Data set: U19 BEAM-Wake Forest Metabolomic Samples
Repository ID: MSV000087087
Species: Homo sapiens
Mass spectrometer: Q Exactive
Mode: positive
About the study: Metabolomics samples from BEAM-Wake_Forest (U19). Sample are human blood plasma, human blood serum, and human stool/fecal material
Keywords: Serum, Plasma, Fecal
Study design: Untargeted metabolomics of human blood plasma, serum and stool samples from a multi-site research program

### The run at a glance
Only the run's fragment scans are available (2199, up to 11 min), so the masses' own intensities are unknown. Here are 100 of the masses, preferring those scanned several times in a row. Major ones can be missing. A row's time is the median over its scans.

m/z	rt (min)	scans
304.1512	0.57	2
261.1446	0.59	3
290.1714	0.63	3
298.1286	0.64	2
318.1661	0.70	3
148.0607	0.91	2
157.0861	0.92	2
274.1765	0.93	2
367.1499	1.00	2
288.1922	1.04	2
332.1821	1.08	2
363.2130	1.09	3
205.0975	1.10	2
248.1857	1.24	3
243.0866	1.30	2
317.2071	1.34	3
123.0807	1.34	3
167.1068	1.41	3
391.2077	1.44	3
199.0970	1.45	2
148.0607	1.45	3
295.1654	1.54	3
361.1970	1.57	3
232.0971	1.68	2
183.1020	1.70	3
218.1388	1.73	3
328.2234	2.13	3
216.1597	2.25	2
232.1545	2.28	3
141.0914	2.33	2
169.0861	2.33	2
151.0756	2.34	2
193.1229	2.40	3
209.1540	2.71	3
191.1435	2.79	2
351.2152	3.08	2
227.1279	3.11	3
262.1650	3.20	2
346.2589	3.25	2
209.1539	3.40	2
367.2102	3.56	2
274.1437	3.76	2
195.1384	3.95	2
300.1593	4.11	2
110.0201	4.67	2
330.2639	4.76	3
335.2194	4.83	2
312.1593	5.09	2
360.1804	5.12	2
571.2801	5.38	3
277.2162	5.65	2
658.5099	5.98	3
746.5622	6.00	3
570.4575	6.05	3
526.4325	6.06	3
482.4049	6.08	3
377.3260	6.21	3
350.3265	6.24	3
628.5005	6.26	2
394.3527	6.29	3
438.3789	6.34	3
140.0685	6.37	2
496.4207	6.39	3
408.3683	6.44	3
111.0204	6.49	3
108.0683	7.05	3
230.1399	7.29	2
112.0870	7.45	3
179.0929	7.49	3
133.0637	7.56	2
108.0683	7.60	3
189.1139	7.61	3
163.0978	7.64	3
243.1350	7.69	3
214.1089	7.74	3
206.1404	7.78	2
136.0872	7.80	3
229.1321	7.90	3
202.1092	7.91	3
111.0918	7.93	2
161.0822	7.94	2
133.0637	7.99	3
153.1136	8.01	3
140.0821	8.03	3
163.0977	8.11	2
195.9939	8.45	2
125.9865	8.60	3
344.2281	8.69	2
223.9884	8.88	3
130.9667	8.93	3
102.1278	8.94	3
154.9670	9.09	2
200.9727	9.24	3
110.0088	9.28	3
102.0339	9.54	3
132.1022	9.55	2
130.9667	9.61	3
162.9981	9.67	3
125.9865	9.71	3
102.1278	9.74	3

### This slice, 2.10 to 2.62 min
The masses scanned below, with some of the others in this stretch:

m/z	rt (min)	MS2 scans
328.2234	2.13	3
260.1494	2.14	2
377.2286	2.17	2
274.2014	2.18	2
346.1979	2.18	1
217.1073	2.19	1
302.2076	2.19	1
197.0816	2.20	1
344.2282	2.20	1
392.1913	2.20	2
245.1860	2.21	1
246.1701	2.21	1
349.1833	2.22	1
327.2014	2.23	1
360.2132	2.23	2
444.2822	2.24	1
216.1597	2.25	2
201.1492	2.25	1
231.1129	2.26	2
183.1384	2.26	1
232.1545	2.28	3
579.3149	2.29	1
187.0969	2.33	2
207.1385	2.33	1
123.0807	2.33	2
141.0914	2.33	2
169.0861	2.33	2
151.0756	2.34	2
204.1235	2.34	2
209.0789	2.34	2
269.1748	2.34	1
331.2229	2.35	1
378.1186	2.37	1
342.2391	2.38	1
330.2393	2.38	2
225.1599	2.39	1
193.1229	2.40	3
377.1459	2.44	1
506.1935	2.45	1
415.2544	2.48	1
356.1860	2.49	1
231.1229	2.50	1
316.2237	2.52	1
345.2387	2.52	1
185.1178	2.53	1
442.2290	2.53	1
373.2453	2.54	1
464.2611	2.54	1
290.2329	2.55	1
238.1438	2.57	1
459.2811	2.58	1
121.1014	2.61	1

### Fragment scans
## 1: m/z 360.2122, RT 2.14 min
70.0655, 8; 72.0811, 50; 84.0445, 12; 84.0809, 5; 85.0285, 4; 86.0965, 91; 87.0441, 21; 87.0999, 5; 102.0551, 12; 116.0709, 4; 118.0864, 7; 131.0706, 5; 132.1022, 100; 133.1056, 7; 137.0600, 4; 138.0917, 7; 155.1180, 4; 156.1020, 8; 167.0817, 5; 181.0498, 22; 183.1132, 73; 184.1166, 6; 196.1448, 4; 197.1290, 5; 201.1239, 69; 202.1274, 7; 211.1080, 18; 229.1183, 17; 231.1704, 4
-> Ion C16H30N3O6+, likely [M+H]+ of C16H29N3O6; structure open. (p = 0.90).
Ranked candidates for C16H29N3O6 [M+H]+: Glu-Val-Leu, CC(C)CC(NC(=O)C(NC(=O)C(N)CCC(=O)O)C(C)C)C(=O)O 0.09 | Glu-Val-Ile, CCC(C)C(NC(=O)C(NC(=O)C(N)CCC(=O)O)C(C)C)C(=O)O 0.03 | something else 0.88
Peak formulas, by exact mass: 70.0655 C4H8N+ | 72.0811 C4H10N+ | 84.0445 C4H6NO+ | 84.0809 C5H10N+ | 86.0965 C5H12N+ | 87.0441 C4H7O2+ | 102.0551 C4H8NO2+ | 116.0709 C5H10NO2+ | 118.0864 C5H12NO2+ | 131.0706 C6H11O3+ | 132.1022 C6H14NO2+ | 138.0917 C8H12NO+ | 155.1180 C8H15N2O+ | 156.1020 C8H14NO2+ | 167.0817 C8H11N2O2+ | 181.0498 C9H9O4+ | 183.1132 C9H15N2O2+ | 197.1290 C10H17N2O2+ | 201.1239 C9H17N2O3+ | 211.1080 C10H15N2O3+ | 229.1183 C10H17N2O4+

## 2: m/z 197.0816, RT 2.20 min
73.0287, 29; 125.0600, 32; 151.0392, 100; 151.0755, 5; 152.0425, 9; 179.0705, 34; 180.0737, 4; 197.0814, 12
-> [M+H]+ of C10H12O4; best candidate, uncertain: beta-Hydroxypropiovanillone, COc1cc(C(=O)CCO)ccc1O. (p = 0.57). Likely class: Organooxygen compounds.
Ranked candidates for C10H12O4 [M+H]+: beta-Hydroxypropiovanillone, COc1cc(C(=O)CCO)ccc1O 0.57 | 3-hydroxy-1-(3-hydroxy-4-methoxyphenyl)propan-1-one, COc1ccc(C(=O)CCO)cc1O 0.03 | something else 0.40
Peak formulas, by exact mass: 73.0287 C3H5O2+ | 125.0600 C7H9O2+ | 151.0392 C8H7O3+ | 151.0755 C9H11O2+ | 179.0705 C10H11O3+ | 197.0814 precursor

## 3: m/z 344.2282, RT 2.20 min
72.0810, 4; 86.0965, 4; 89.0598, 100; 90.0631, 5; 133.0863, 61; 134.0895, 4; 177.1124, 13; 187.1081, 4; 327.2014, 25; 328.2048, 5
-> heptaethylene glycol, OCCOCCOCCOCCOCCOCCOCCO or a close isomer (C14H30O8, [M+NH4]+). (p = 0.98). Likely class: Organooxygen compounds.
Ranked candidates for C14H30O8 [M+NH4]+: heptaethylene glycol, OCCOCCOCCOCCOCCOCCOCCO 0.48 | something else 0.52
Peak formulas, by exact mass: 89.0598 C4H9O2+ | 133.0863 C6H13O3+ | 177.1124 C8H17O4+ | 327.2014 C14H31O8+

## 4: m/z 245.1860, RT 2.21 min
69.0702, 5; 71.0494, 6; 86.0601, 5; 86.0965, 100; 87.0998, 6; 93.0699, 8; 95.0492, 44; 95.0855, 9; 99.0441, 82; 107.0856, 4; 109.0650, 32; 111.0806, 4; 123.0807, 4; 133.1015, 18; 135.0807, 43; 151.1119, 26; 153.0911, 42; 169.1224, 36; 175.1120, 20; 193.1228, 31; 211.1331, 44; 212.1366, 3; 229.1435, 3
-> Ion C12H25N2O3+, likely [M+H]+ of C12H24N2O3; structure open. (p = 0.98).
Ranked candidates for C12H24N2O3 [M+H]+: H-Leu-Ile-OH, CCC(C)C(NC(=O)C(N)CC(C)C)C(=O)O 0.06 | Leucylleucine, CC(C)CC(N)C(=O)NC(CC(C)C)C(=O)O 0.05 | something else 0.89
Peak formulas, by exact mass: 69.0702 C5H9+ | 71.0494 C4H7O+ | 86.0601 C4H8NO+ | 86.0965 C5H12N+ | 93.0699 C7H9+ | 95.0492 C6H7O+ | 95.0855 C7H11+ | 99.0441 C5H7O2+ | 107.0856 C8H11+ | 109.0650 C7H9O+ | 111.0806 C7H11O+ | 133.1015 C10H13+ | 135.0807 C9H11O+ | 151.1119 C10H15O+ | 153.0911 C9H13O2+ | 169.1224 C10H17O2+

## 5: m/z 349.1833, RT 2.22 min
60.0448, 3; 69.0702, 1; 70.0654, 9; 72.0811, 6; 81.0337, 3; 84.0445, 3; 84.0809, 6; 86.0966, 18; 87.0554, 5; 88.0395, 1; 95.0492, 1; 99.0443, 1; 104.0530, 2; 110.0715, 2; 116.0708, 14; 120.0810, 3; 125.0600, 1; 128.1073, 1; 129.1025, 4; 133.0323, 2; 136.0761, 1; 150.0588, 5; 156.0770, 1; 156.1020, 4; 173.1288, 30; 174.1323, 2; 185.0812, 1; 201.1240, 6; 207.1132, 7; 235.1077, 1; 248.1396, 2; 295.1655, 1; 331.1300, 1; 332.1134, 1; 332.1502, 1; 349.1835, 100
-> Elutes with scan 3, and together they fit one molecule, C14H30O8, as [M+NH4]+ there and [M+Na]+ here. Without that clue: Small ions: 173.1288 C8H17N2O2+, 156.1020 C8H14NO2+, 129.1025 C6H13N2O+, 120.0810 C8H10N+, 116.0708 C5H10NO2+, 110.0715 C5H8N3+, 87.0554 C3H7N2O+, 86.0966 C5H12N+, 84.0809 C5H10N+, 84.0445 C4H6NO+, 81.0337 C5H5O+, 72.0811 C4H10N+, 70.0654 C4H8N+, 60.0448 C2H6NO+. Tentative formulas, best first: C12H25N6O6+, score 0.47. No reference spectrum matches.

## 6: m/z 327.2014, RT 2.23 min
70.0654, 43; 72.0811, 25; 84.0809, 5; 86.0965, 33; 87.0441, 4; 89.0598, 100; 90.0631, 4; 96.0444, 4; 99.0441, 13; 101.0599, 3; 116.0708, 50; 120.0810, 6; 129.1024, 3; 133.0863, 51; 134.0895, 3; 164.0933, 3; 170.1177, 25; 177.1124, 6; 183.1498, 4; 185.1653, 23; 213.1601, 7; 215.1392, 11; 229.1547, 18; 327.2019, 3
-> Comes out with scan 3, and the two masses fit one molecule, C14H30O8, as [M+NH4]+ there and [M+H]+ here. Without that clue: Small ions: 170.1177 C9H16NO2+, 133.0863 C6H13O3+, 120.0810 C8H10N+, 116.0708 C5H10NO2+, 99.0441 C5H7O2+, 89.0598 C4H9O2+, 86.0965 C5H12N+, 84.0809 C5H10N+, 72.0811 C4H10N+, 70.0654 C4H8N+. No confident formula. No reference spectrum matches.

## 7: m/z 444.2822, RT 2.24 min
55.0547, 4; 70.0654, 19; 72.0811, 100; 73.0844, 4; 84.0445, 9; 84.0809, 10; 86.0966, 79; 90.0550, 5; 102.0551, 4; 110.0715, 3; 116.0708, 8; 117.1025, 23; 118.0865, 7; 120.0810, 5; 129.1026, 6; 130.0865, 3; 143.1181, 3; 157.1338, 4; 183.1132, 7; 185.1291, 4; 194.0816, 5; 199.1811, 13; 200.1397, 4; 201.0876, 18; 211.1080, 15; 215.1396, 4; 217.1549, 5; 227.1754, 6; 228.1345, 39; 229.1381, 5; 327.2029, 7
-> Small ions: 129.1026 C6H13N2O+, 118.0865 C5H12NO2+, 117.1025 C5H13N2O+, 116.0708 C5H10NO2+, 90.0550 C3H8NO2+, 86.0966 C5H12N+, 84.0809 C5H10N+, 84.0445 C4H6NO+, 72.0811 C4H10N+, 70.0654 C4H8N+. Tentative formulas, best first: C20H38N5O6+, score 0.28. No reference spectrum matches.

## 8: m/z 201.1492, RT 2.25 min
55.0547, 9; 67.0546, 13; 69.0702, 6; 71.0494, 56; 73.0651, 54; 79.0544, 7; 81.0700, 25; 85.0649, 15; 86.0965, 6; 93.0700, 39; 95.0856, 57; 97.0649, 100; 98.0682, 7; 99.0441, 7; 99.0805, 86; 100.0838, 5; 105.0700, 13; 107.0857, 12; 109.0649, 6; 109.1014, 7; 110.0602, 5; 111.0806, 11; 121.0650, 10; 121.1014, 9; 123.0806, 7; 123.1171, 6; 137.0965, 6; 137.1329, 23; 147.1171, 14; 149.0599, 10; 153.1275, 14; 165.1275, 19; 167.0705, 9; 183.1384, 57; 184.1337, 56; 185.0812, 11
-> Ion C11H21O3+, likely [M+H]+ of C11H20O3; structure open. (p = 0.85).
Peak formulas, by exact mass: 55.0547 C4H7+ | 67.0546 C5H7+ | 69.0702 C5H9+ | 71.0494 C4H7O+ | 73.0651 C4H9O+ | 79.0544 C6H7+ | 81.0700 C6H9+ | 85.0649 C5H9O+ | 93.0700 C7H9+ | 95.0856 C7H11+ | 97.0649 C6H9O+ | 99.0441 C5H7O2+ | 99.0805 C6H11O+ | 105.0700 C8H9+ | 107.0857 C8H11+ | 109.0649 C7H9O+ | 109.1014 C8H13+ | 111.0806 C7H11O+ | 121.0650 C8H9O+ | 121.1014 C9H13+ | 123.0806 C8H11O+ | 123.1171 C9H15+ | 137.0965 C9H13O+ | 137.1329 C10H17+ | 147.1171 C11H15+ | 153.1275 C10H17O+ | 165.1275 C11H17O+ | 183.1384 C11H19O2+

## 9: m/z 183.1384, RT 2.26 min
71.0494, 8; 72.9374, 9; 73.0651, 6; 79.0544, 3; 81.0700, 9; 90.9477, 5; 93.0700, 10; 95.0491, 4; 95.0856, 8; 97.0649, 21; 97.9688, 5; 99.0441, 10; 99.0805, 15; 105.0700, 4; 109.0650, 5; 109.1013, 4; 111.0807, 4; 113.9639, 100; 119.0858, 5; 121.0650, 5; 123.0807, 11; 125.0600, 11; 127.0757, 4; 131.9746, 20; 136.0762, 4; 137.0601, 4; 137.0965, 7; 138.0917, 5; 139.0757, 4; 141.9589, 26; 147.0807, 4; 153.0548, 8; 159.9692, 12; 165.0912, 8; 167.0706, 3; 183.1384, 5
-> Comes out with scan 8, and the two masses fit one molecule, C11H20O3, as [M+H]+ there and [M+H-H2O]+ here. The ion is then C11H19O2+.

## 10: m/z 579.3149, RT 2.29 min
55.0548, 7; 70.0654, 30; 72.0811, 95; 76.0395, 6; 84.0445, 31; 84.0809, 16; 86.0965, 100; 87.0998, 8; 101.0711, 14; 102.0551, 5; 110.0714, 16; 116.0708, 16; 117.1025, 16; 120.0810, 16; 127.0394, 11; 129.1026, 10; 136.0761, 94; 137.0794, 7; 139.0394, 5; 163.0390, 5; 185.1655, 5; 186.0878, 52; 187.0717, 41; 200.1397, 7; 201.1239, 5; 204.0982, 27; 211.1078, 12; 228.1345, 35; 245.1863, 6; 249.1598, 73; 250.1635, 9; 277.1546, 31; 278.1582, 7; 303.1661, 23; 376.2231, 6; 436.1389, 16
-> Ion C27H43N6O8+, likely [M+H]+ of C27H42N6O8; structure open. (p = 0.98).
Peak formulas, by exact mass: 55.0548 C4H7+ | 70.0654 C4H8N+ | 72.0811 C4H10N+ | 76.0395 C2H6NO2+ | 84.0445 C4H6NO+ | 84.0809 C5H10N+ | 86.0965 C5H12N+ | 101.0711 C4H9N2O+ | 102.0551 C4H8NO2+ | 110.0714 C5H8N3+ | 116.0708 C5H10NO2+ | 117.1025 C5H13N2O+ | 120.0810 C8H10N+ | 127.0394 C6H7O3+ | 129.1026 C6H13N2O+ | 136.0761 C8H10NO+ | 139.0394 C7H7O3+ | 163.0390 C9H7O3+ | 185.1655 C10H21N2O+ | 186.0878 C7H12N3O3+ | 187.0717 C7H11N2O4+ | 200.1397 C9H18N3O2+ | 201.1239 C9H17N2O3+ | 204.0982 C7H14N3O4+ | 211.1078 C10H15N2O3+ | 228.1345 C10H18N3O3+ | 245.1863 C12H25N2O3+ | 249.1598 C14H21N2O2+ | 277.1546 C15H21N2O3+ | 303.1661 C12H23N4O5+ | 376.2231 C20H30N3O4+

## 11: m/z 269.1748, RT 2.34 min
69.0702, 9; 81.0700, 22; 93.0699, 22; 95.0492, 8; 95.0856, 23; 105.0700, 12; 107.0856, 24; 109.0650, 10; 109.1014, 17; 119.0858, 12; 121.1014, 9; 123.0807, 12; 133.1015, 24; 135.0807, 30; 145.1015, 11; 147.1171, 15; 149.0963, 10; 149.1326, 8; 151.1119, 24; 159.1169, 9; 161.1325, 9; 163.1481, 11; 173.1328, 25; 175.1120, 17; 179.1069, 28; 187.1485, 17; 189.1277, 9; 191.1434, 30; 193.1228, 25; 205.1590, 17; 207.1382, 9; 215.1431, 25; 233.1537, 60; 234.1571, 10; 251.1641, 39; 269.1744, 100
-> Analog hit: Dihydroartemisinin | CC1CCC2C(C)C(O)OC3OC4(C)CCC1C32OO4 | [M+H-H2O]+ | delta +2.0157 | +H2. That gives C15H25O4+. The formula is firmer than the structure.
Peak formulas, by exact mass: 69.0702 C5H9+ | 81.0700 C6H9+ | 93.0699 C7H9+ | 95.0492 C6H7O+ | 95.0856 C7H11+ | 105.0700 C8H9+ | 107.0856 C8H11+ | 109.0650 C7H9O+ | 109.1014 C8H13+ | 119.0858 C9H11+ | 121.1014 C9H13+ | 123.0807 C8H11O+ | 133.1015 C10H13+ | 135.0807 C9H11O+ | 145.1015 C11H13+ | 147.1171 C11H15+ | 149.0963 C10H13O+ | 149.1326 C11H17+ | 151.1119 C10H15O+ | 159.1169 C12H15+ | 161.1325 C12H17+ | 163.1481 C12H19+ | 173.1328 C13H17+ | 175.1120 C12H15O+ | 187.1485 C14H19+ | 189.1277 C13H17O+ | 191.1434 C13H19O+ | 193.1228 C12H17O2+ | 205.1590 C14H21O+ | 207.1382 C13H19O2+ | 215.1431 C15H19O+ | 233.1537 C15H21O2+ | 251.1641 C15H23O3+ | 269.1744 precursor

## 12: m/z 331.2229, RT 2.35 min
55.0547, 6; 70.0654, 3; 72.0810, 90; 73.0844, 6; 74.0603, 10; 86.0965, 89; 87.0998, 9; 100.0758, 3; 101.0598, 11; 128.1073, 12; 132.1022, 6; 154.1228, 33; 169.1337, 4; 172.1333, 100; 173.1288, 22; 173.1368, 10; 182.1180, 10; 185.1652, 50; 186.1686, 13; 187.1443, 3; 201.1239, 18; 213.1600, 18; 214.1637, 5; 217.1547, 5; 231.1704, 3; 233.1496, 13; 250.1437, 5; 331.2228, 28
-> Ion C16H31N2O5+, likely [M+H]+ of C16H30N2O5; structure open. (p = 0.99). Likely class: Carboxylic acids and derivatives.
Peak formulas, by exact mass: 55.0547 C4H7+ | 72.0810 C4H10N+ | 74.0603 C3H8NO+ | 86.0965 C5H12N+ | 101.0598 C5H9O2+ | 128.1073 C7H14NO+ | 132.1022 C6H14NO2+ | 154.1228 C9H16NO+ | 172.1333 C9H18NO2+ | 173.1288 C8H17N2O2+ | 182.1180 C10H16NO2+ | 185.1652 C10H21N2O+ | 201.1239 C9H17N2O3+ | 213.1600 C11H21N2O2+ | 217.1547 C10H21N2O3+ | 233.1496 C10H21N2O4+ | 250.1437 C14H20NO3+ | 331.2228 precursor

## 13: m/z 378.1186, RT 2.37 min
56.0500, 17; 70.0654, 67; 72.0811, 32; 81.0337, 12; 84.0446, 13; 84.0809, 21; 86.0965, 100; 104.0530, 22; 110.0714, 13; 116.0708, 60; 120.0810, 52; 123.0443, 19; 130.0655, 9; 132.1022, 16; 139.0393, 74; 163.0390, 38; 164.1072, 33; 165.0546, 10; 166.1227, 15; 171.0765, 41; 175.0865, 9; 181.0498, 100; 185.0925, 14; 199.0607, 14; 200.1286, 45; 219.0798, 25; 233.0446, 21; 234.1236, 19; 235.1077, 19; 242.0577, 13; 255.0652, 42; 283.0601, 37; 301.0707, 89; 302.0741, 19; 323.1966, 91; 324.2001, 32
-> Tentative composition C18H20NO8+. (p = 0.84).
Peak formulas, by exact mass: 56.0500 C3H6N+ | 70.0654 C4H8N+ | 72.0811 C4H10N+ | 81.0337 C5H5O+ | 84.0446 C4H6NO+ | 84.0809 C5H10N+ | 86.0965 C5H12N+ | 116.0708 C5H10NO2+ | 120.0810 C8H10N+ | 123.0443 C7H7O2+ | 130.0655 C9H8N+ | 132.1022 C6H14NO2+ | 139.0393 C7H7O3+ | 163.0390 C9H7O3+ | 164.1072 C10H14NO+ | 165.0546 C9H9O3+ | 166.1227 C10H16NO+ | 181.0498 C9H9O4+ | 199.0607 C9H11O5+ | 219.0798 C16H11O+ | 233.0446 C12H9O5+ | 242.0577 C14H10O4+• | 255.0652 C15H11O4+ | 283.0601 C16H11O5+ | 301.0707 C16H13O6+

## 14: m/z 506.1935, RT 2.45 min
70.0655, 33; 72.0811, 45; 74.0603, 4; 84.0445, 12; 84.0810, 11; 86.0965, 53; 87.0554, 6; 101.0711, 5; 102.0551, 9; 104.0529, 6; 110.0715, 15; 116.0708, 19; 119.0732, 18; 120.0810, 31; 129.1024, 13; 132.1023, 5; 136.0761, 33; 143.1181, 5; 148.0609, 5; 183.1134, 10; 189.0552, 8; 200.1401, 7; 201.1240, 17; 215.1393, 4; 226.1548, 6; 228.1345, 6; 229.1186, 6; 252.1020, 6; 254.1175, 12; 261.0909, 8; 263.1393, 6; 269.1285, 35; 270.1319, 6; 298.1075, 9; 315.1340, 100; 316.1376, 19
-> Ion C27H28N3O7+, likely [M+H]+ of C27H27N3O7; structure open. (p = 0.85).
Peak formulas, by exact mass: 70.0655 C4H8N+ | 72.0811 C4H10N+ | 74.0603 C3H8NO+ | 84.0445 C4H6NO+ | 84.0810 C5H10N+ | 86.0965 C5H12N+ | 87.0554 C3H7N2O+ | 101.0711 C4H9N2O+ | 102.0551 C4H8NO2+ | 110.0715 C5H8N3+ | 116.0708 C5H10NO2+ | 119.0732 C8H9N+• | 120.0810 C8H10N+ | 129.1024 C6H13N2O+ | 132.1023 C6H14NO2+ | 136.0761 C8H10NO+ | 143.1181 C7H15N2O+ | 148.0609 C5H10NO4+ | 183.1134 C9H15N2O2+ | 189.0552 C11H9O3+ | 200.1401 C9H18N3O2+ | 201.1240 C9H17N2O3+ | 215.1393 C10H19N2O3+ | 226.1548 C11H20N3O2+ | 228.1345 C10H18N3O3+ | 229.1186 C10H17N2O4+ | 252.1020 C16H14NO2+ | 254.1175 C16H16NO2+ | 261.0909 C18H13O2+ | 263.1393 C14H19N2O3+ | 269.1285 C16H17N2O2+ | 298.1075 C17H16NO4+ | 315.1340 C17H19N2O4+

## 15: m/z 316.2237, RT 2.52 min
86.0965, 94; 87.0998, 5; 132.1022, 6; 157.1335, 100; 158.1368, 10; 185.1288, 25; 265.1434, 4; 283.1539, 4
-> Ion C15H30N3O4+, likely [M+H]+ of C15H29N3O4; structure open. (p = 1.00).
Ranked candidates for C15H29N3O4 [M+H]+: Ala-Ile-Ile, CCC(C)C(NC(=O)C(NC(=O)C(C)N)C(C)CC)C(=O)O 0.08 | Ala-Ile-Leu, CCC(C)C(NC(=O)C(C)N)C(=O)NC(CC(C)C)C(=O)O 0.06 | Ala-Leu-Ile, CCC(C)C(NC(=O)C(CC(C)C)NC(=O)C(C)N)C(=O)O 0.05 | Ala-Leu-Leu, CC(C)CC(NC(=O)C(CC(C)C)NC(=O)C(C)N)C(=O)O 0.03 | something else 0.78
Peak formulas, by exact mass: 86.0965 C5H12N+ | 132.1022 C6H14NO2+ | 157.1335 C8H17N2O+ | 185.1288 C9H17N2O2+

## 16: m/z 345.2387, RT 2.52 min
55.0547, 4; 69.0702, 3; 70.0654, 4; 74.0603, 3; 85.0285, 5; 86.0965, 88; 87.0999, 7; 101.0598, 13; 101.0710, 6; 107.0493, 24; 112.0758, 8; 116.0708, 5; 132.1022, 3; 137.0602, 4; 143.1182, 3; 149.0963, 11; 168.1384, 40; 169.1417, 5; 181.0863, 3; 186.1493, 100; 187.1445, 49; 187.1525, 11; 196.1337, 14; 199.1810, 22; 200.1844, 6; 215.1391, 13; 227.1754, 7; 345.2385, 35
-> Ion C17H33N2O5+, likely [M+H]+ of C17H32N2O5; structure open. (p = 0.92). Likely class: Carboxylic acids and derivatives.
Peak formulas, by exact mass: 85.0285 C4H5O2+ | 86.0965 C5H12N+ | 101.0598 C5H9O2+ | 101.0710 C4H9N2O+ | 107.0493 C7H7O+ | 112.0758 C6H10NO+ | 116.0708 C5H10NO2+ | 149.0963 C10H13O+ | 168.1384 C10H18NO+ | 186.1493 C10H20NO2+ | 187.1445 C9H19N2O2+ | 196.1337 C11H18NO2+ | 199.1810 C11H23N2O+ | 215.1391 C10H19N2O3+ | 227.1754 C12H23N2O2+ | 345.2385 precursor

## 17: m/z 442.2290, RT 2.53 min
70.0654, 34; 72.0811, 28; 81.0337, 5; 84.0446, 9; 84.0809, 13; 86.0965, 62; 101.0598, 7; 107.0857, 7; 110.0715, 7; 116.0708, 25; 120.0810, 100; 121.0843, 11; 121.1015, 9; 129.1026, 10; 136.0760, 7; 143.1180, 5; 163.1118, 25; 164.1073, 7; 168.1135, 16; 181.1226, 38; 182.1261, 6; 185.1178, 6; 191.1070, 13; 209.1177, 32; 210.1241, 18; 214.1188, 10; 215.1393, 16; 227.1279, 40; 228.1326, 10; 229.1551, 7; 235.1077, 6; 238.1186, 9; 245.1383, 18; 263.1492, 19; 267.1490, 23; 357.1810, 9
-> Tentative composition C18H36NO11+. This scan alone may not settle the call. (p = 0.88).
Peak formulas, by exact mass: 81.0337 C5H5O+ | 101.0598 C5H9O2+ | 107.0857 C8H11+ | 121.1015 C9H13+ | 163.1118 C11H15O+ | 164.1073 C10H14NO+ | 181.1226 C11H17O2+ | 185.1178 C10H17O3+ | 191.1070 C12H15O2+ | 209.1177 C12H17O3+ | 227.1279 C12H19O4+ | 245.1383 C12H21O5+ | 263.1492 C12H23O6+

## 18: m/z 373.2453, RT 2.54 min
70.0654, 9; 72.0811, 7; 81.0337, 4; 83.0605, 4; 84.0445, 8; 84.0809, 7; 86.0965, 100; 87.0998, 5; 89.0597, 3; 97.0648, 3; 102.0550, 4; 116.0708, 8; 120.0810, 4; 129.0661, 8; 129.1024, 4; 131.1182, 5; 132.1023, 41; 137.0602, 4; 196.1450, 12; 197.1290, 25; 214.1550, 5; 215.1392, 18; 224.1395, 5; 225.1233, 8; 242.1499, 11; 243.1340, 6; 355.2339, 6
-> [M+H]+ of C17H32N4O5; a weak lead is Gln-Leu-Ile, CCC(C)C(NC(=O)C(CC(C)C)NC(=O)C(N)CCC(N)=O)C(=O)O or something close to it. (p = 0.51).
Peak formulas, by exact mass: 70.0654 C4H8N+ | 72.0811 C4H10N+ | 81.0337 C5H5O+ | 84.0445 C4H6NO+ | 84.0809 C5H10N+ | 86.0965 C5H12N+ | 116.0708 C5H10NO2+ | 129.0661 C5H9N2O2+ | 131.1182 C6H15N2O+ | 132.1023 C6H14NO2+ | 137.0602 C8H9O2+ | 196.1450 C10H18N3O+ | 197.1290 C10H17N2O2+ | 214.1550 C10H20N3O2+ | 215.1392 C10H19N2O3+ | 224.1395 C11H18N3O2+ | 225.1233 C11H17N2O3+ | 242.1499 C11H20N3O3+ | 243.1340 C11H19N2O4+ | 355.2339 C17H31N4O4+

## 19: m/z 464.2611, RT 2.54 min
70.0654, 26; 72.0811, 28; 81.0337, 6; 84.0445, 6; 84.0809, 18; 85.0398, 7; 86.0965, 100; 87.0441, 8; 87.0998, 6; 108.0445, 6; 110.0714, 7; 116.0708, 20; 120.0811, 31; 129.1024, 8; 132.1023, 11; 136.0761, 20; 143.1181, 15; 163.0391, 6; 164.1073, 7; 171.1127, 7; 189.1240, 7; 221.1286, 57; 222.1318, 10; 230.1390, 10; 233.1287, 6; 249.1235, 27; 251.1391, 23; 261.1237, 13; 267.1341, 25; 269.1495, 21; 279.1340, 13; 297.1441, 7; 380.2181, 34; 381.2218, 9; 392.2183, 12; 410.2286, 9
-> Small ions: 171.1127 C8H15N2O2+, 164.1073 C10H14NO+, 143.1181 C7H15N2O+, 136.0761 C8H10NO+, 132.1023 C6H14NO2+, 129.1024 C6H13N2O+, 120.0811 C8H10N+, 116.0708 C5H10NO2+, 110.0714 C5H8N3+, 108.0445 C6H6NO+, 87.0441 C4H7O2+, 86.0965 C5H12N+, 85.0398 C3H5N2O+, 84.0809 C5H10N+, 84.0445 C4H6NO+, 81.0337 C5H5O+, 72.0811 C4H10N+, 70.0654 C4H8N+. No confident formula. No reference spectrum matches.

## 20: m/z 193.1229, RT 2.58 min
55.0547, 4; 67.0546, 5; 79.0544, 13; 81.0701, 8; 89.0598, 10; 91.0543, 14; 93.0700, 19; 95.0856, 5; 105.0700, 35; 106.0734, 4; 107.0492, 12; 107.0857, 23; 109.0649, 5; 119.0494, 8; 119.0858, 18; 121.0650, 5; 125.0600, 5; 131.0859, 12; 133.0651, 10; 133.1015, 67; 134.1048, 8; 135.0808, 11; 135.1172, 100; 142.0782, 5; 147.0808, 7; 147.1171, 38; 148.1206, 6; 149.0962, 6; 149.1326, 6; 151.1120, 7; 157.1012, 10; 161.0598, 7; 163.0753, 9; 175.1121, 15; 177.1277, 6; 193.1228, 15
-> Ion formula C12H17O2+; adduct and structure open. (p = 1.00).
Peak formulas, by exact mass: 55.0547 C4H7+ | 67.0546 C5H7+ | 79.0544 C6H7+ | 81.0701 C6H9+ | 91.0543 C7H7+ | 93.0700 C7H9+ | 95.0856 C7H11+ | 105.0700 C8H9+ | 107.0492 C7H7O+ | 107.0857 C8H11+ | 109.0649 C7H9O+ | 119.0494 C8H7O+ | 119.0858 C9H11+ | 121.0650 C8H9O+ | 125.0600 C7H9O2+ | 131.0859 C10H11+ | 133.0651 C9H9O+ | 133.1015 C10H13+ | 135.0808 C9H11O+ | 135.1172 C10H15+ | 147.0808 C10H11O+ | 147.1171 C11H15+ | 149.0962 C10H13O+ | 149.1326 C11H17+ | 151.1120 C10H15O+ | 157.1012 C12H13+ | 163.0753 C10H11O2+ | 175.1121 C12H15O+ | 193.1228 precursor

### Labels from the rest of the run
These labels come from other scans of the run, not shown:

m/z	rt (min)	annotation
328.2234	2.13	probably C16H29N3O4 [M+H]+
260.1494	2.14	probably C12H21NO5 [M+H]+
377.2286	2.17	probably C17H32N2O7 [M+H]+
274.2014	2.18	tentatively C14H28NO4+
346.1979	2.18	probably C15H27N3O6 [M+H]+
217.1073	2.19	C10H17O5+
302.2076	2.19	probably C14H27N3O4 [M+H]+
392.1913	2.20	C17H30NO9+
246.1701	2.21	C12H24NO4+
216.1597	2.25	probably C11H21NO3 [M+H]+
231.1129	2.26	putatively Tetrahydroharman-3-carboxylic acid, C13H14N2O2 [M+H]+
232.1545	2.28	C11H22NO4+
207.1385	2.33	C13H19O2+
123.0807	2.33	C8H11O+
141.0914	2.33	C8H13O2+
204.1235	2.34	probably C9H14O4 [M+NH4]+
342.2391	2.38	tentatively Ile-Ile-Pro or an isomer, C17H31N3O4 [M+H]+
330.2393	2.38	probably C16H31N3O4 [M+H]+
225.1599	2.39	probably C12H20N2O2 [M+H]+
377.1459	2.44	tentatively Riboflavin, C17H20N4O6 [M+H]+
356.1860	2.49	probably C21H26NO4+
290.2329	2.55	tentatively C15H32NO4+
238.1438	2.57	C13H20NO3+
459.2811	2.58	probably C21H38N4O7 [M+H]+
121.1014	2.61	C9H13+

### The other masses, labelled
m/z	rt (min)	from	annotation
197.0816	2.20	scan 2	tentatively beta-Hydroxypropiovanillone, C10H12O4 [M+H]+
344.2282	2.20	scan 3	heptaethylene glycol or an isomer, C14H30O8 [M+NH4]+, usually a lab contaminant
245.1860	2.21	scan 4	probably C12H24N2O3 [M+H]+
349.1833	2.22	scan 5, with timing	probably [M+Na]+ of the molecule that gives 344.2282 (heptaethylene glycol or an isomer), usually a lab contaminant
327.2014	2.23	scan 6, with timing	probably [M+H]+ of the molecule that gives 344.2282 (heptaethylene glycol or an isomer), usually a lab contaminant
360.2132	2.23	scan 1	probably C16H29N3O6 [M+H]+
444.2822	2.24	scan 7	unassigned
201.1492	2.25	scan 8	probably C11H20O3 [M+H]+
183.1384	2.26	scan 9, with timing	probably [M+H-H2O]+ of the molecule that gives 201.1492 (C11H20O3)
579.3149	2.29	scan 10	probably C27H42N6O8 [M+H]+
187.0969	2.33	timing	probably [M+H]+ of the molecule that gives 204.1235 (C9H14O4)
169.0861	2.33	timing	probably [M+H-H2O]+ of the molecule that gives 204.1235 (C9H14O4)
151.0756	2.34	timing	probably [M+H-2H2O]+ of the molecule that gives 204.1235 (C9H14O4)
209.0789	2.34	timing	probably [M+Na]+ of the molecule that gives 204.1235 (C9H14O4)
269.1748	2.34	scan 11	C15H25O4+
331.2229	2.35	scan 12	probably C16H30N2O5 [M+H]+
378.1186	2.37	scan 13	tentatively C18H20NO8+
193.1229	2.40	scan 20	C12H17O2+
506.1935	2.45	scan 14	probably C27H27N3O7 [M+H]+
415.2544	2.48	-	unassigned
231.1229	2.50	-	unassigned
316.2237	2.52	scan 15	probably C15H29N3O4 [M+H]+
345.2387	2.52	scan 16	probably C17H32N2O5 [M+H]+
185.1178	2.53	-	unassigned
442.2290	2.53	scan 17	tentatively C18H36NO11+
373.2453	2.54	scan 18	tentatively Gln-Leu-Ile or an isomer, C17H32N4O5 [M+H]+
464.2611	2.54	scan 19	unassigned

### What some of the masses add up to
- At 2.20 min, 3 masses probably come from one molecule, heptaethylene glycol or an isomer (C14H30O8), usually a lab contaminant: 344.2282 [M+NH4]+, 327.2014 [M+H]+ and 349.1833 [M+Na]+.
- At 2.25 min, 2 masses probably come from one molecule, C11H20O3: 201.1492 [M+H]+ and 183.1384 [M+H-H2O]+.
- At 2.34 min, 5 masses probably come from one molecule, C9H14O4: 204.1235 [M+NH4]+, 187.0969 [M+H]+, 209.0789 [M+Na]+, 169.0861 [M+H-H2O]+ and 151.0756 [M+H-2H2O]+.